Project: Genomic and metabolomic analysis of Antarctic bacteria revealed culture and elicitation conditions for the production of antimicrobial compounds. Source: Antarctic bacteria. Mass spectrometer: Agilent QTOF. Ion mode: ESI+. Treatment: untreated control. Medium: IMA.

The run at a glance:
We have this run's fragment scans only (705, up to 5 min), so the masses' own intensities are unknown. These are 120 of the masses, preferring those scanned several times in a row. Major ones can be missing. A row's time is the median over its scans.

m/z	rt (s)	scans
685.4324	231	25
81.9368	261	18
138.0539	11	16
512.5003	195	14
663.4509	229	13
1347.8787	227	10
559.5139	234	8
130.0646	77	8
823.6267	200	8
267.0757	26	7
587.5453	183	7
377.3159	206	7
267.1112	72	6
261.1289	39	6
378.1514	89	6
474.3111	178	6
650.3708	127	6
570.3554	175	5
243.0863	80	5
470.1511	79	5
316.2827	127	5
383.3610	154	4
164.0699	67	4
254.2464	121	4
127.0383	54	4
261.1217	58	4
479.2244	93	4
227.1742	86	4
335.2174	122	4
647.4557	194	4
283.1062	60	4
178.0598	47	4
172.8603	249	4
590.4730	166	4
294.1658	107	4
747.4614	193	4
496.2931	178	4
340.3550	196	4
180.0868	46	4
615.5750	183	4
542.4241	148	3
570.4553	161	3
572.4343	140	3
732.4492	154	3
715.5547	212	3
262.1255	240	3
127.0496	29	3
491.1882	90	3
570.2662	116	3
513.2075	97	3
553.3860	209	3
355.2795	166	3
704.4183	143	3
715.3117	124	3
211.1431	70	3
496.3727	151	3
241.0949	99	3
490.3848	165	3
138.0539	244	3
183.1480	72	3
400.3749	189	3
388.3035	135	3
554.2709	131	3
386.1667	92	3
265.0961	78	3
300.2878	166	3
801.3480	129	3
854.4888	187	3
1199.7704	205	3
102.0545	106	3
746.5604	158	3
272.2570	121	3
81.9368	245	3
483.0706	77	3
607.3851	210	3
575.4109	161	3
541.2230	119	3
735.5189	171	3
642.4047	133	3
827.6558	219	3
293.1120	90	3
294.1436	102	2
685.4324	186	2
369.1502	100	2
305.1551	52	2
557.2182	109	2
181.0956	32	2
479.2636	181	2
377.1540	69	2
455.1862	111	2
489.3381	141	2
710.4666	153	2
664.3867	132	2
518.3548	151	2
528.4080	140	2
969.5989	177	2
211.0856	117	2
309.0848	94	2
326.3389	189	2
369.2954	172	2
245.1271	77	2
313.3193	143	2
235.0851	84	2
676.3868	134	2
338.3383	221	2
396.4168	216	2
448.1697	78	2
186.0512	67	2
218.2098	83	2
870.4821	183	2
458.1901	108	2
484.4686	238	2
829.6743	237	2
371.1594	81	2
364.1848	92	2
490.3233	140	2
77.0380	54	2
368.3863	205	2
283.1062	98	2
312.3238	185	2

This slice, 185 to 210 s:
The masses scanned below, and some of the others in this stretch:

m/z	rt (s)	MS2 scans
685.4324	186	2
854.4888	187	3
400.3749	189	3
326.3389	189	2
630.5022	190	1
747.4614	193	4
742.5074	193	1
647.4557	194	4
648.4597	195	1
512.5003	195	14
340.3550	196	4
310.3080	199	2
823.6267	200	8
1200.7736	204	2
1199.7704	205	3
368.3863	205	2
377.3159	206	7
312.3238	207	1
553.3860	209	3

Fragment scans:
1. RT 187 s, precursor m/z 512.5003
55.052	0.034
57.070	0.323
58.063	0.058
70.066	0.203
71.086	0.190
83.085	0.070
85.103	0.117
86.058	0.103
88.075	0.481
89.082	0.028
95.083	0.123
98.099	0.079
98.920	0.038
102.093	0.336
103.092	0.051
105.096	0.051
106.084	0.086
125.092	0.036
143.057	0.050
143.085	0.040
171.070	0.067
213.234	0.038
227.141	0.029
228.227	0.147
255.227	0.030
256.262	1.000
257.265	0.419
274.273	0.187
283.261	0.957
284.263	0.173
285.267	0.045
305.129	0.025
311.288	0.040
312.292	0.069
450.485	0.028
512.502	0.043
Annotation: Ion formula probably C32H66NO3+. This scan alone may not settle the call.
Fragment ions:
  m/z 512.502 precursor
  m/z 283.261 C18H35O2+
  m/z 274.273 C16H36NO2+
  m/z 256.262 C16H34NO+
  m/z 88.075 C4H10NO+
  m/z 85.103 C6H13+
  m/z 83.085 C6H11+
  m/z 71.086 C5H11+
  m/z 70.066 C4H8N+
  m/z 58.063 C3H8N+
  m/z 57.070 C4H9+

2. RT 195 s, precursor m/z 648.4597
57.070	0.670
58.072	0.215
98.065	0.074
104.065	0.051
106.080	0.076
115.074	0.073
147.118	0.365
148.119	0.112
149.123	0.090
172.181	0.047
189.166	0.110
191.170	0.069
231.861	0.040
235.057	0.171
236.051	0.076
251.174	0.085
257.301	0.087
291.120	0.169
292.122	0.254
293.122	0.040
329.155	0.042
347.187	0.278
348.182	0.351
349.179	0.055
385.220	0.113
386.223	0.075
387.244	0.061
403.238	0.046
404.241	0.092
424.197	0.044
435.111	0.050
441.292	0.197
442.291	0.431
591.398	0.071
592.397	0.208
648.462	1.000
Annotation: Ion formula probably C42H64O3P+. The selected precursor is its M+1 isotope peak.

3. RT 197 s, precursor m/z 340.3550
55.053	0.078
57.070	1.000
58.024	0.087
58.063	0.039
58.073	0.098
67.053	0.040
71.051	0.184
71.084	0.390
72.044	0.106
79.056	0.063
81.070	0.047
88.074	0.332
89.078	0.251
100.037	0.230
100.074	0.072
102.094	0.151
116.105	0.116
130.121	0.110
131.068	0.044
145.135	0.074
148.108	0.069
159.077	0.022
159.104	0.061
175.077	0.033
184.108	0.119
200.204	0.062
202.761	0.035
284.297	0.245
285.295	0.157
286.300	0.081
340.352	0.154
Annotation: Ion C22H46NO+, likely [M+H]+ of C22H45NO; structure open.
Fragment ions:
  m/z 340.352 precursor
  m/z 130.121 C7H16NO+
  m/z 116.105 C6H14NO+
  m/z 88.074 C4H10NO+
  m/z 81.070 C6H9+
  m/z 72.044 C3H6NO+
  m/z 71.084 C5H11+
  m/z 57.070 C4H9+
  m/z 55.053 C4H7+
Candidates for C22H45NO [M+H]+, with the chance of each:
  N-octadecylbutanamide, CCCCCCCCCCCCCCCCCCNC(=O)CCC (14%)
  N-butyloctadecanamide, CCCCCCCCCCCCCCCCCC(=O)NCCCC (11%)
  Docosanamide, CCCCCCCCCCCCCCCCCCCCCC(N)=O (5%)
  none of these (70%)

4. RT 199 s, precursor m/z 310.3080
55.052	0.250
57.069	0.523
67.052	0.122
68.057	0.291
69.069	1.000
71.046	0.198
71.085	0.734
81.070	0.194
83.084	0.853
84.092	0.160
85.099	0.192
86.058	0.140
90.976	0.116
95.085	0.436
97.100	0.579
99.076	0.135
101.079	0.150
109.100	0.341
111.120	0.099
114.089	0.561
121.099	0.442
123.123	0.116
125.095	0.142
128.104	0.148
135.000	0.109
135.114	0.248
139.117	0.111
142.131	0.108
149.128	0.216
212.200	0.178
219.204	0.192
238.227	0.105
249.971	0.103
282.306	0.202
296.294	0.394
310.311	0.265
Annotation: Ion formula probably C20H40NO+.
Fragment ions:
  m/z 310.311 precursor
  m/z 296.294 C19H38NO+
  m/z 212.200 C13H26NO+
  m/z 125.095 C8H13O+
  m/z 121.099 C9H13+
  m/z 109.100 C8H13+
  m/z 97.100 C7H13+
  m/z 95.085 C7H11+
  m/z 86.058 C4H8NO+
  m/z 85.099 C6H13+
  m/z 83.084 C6H11+
  m/z 81.070 C6H9+
  m/z 71.085 C5H11+
  m/z 69.069 C5H9+
  m/z 57.069 C4H9+

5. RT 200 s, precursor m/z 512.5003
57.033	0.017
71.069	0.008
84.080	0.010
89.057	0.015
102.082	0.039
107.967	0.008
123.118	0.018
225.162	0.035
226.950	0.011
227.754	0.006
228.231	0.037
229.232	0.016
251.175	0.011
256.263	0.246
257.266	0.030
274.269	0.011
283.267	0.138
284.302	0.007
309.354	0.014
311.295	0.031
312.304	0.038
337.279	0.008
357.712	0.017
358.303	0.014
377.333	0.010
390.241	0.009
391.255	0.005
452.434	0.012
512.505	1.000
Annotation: Ion formula probably C32H66NO3+.
Fragment ions:
  m/z 512.505 precursor
  m/z 311.295 C20H39O2+
  m/z 256.263 C16H34NO+
  m/z 228.231 C14H30NO+
  m/z 123.118 C9H15+
  m/z 57.033 C3H5O+

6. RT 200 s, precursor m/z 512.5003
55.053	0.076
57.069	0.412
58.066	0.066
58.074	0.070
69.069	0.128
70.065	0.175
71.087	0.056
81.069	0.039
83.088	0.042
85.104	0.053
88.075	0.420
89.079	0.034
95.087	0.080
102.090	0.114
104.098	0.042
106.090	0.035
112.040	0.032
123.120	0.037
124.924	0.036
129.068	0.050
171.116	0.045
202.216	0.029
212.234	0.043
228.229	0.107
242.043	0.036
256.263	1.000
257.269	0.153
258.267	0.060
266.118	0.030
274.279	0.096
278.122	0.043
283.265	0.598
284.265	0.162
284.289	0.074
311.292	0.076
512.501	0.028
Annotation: Ion formula probably C32H66NO3+. This scan alone may not settle the call.
Fragment ions:
  m/z 512.501 precursor
  m/z 311.292 C20H39O2+
  m/z 283.265 C18H35O2+
  m/z 256.263 C16H34NO+
  m/z 102.090 C5H12NO+
  m/z 88.075 C4H10NO+
  m/z 71.087 C5H11+
  m/z 70.065 C4H8N+
  m/z 69.069 C5H9+
  m/z 58.066 C3H8N+
  m/z 57.069 C4H9+
  m/z 55.053 C4H7+

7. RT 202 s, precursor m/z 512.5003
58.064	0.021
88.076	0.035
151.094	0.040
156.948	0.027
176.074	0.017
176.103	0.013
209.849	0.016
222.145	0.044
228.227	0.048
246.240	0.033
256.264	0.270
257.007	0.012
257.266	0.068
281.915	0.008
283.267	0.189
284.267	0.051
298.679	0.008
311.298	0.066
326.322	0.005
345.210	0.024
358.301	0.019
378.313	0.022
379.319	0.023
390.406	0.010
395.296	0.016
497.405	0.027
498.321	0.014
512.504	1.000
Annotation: Ion formula probably C32H66NO3+. This scan alone may not settle the call.

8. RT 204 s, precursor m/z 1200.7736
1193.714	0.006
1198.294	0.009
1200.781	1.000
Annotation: Ion formula probably C73H108NaO12+. The selected precursor is its M+1 isotope peak.

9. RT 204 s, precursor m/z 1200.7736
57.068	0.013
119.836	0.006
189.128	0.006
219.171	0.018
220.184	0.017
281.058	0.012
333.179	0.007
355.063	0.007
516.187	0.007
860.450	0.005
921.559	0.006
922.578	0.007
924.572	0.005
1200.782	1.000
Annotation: Tentatively Antioxidant 1010, CC(C)(C)c1cc(CCC(=O)OCC(COC(=O)CCc2cc(C(C)(C)C)c(O)c(C(C)(C)C)c2)(COC(=O)CCc2cc(C(C)(C)C)c(O)c(C(C)(C)C)c2)COC(=O)CCc2cc(C(C)(C)C)c(O)c(C(C)(C)C)c2)cc(C(C)(C)C)c1O (C73H108O12, [M+Na]+). The selected precursor is its M+1 isotope peak.

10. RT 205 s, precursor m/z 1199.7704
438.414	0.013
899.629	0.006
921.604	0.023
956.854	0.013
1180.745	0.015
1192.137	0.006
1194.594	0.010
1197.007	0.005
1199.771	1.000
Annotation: Composition C73H108NaO12+; not identified further. This scan alone may not settle the call.

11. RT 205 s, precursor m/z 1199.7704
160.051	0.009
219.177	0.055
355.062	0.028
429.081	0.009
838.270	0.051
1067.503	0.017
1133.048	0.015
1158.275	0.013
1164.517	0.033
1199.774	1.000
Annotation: Ion formula probably C73H108NaO12+. This scan alone may not settle the call.

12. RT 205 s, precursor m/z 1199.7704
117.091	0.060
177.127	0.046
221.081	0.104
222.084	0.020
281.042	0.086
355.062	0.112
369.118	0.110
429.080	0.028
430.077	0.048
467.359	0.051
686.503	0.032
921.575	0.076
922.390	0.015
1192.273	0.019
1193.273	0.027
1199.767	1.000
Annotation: Likely Antioxidant 1010, CC(C)(C)c1cc(CCC(=O)OCC(COC(=O)CCc2cc(C(C)(C)C)c(O)c(C(C)(C)C)c2)(COC(=O)CCc2cc(C(C)(C)C)c(O)c(C(C)(C)C)c2)COC(=O)CCc2cc(C(C)(C)C)c(O)c(C(C)(C)C)c2)cc(C(C)(C)C)c1O (C73H108O12, [M+Na]+). Class: Carboxylic acids and derivatives. This scan alone may not settle the call.
Fragment ions:
  m/z 1199.767 precursor
  m/z 221.081 C12H13O4+
  m/z 177.127 C12H17O+
  m/z 117.091 C6H13O2+
Candidates for C73H108O12 [M+Na]+, with the chance of each:
  Antioxidant 1010, CC(C)(C)c1cc(CCC(=O)OCC(COC(=O)CCc2cc(C(C)(C)C)c(O)c(C(C)(C)C)c2)(COC(=O)CCc2cc(C(C)(C)C)c(O)c(C(C)(C)C)c2)COC(=O)CCc2cc(C(C)(C)C)c(O)c(C(C)(C)C)c2)cc(C(C)(C)C)c1O (86%)
  none of these (14%)

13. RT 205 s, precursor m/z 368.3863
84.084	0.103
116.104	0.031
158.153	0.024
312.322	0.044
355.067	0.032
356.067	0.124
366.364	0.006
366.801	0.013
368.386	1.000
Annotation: Composition C24H50NO+; not identified further. This scan alone may not settle the call.

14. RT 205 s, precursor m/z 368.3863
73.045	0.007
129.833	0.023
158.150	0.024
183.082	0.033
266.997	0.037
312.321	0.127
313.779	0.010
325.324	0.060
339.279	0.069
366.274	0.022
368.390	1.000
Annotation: Composition C24H50NO+; not identified further. This scan alone may not settle the call.

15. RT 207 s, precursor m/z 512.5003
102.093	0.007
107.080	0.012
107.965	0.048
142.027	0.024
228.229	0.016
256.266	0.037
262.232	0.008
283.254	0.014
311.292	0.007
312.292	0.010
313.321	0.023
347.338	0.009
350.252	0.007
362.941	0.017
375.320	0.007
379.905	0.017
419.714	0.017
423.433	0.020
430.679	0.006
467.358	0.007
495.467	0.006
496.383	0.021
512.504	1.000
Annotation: Ion formula probably C32H66NO3+. This scan alone may not settle the call.

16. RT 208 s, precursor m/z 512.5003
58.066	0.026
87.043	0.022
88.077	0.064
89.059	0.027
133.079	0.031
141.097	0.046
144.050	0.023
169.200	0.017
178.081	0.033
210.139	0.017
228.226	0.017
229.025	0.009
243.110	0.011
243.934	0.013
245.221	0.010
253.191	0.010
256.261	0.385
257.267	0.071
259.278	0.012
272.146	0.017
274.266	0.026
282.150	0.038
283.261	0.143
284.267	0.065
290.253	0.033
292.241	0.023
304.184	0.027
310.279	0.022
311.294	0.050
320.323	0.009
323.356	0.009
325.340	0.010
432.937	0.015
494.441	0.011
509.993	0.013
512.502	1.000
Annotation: Ion formula probably C32H66NO3+. This scan alone may not settle the call.
Fragment ions:
  m/z 512.502 precursor
  m/z 311.294 C20H39O2+
  m/z 283.261 C18H35O2+
  m/z 256.261 C16H34NO+
  m/z 87.043 C4H7O2+
  m/z 58.066 C3H8N+

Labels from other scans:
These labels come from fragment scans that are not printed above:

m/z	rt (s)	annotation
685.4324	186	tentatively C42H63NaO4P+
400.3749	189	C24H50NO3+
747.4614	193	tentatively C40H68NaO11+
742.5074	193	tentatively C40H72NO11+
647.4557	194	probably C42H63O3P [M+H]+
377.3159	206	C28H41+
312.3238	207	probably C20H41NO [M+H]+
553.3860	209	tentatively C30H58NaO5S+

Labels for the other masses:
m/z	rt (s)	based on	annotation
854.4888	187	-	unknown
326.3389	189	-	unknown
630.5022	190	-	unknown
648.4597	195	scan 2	perhaps an isotope peak of C42H64O3P+
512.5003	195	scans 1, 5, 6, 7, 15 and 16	tentatively C32H66NO3+
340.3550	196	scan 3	probably C22H45NO [M+H]+
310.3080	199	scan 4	tentatively C20H40NO+
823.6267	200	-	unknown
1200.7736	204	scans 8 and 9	perhaps an isotope peak of C73H108NaO12+
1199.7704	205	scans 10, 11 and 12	likely Antioxidant 1010, C73H108O12 [M+Na]+, usually a lab contaminant
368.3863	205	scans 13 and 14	probably C24H50NO+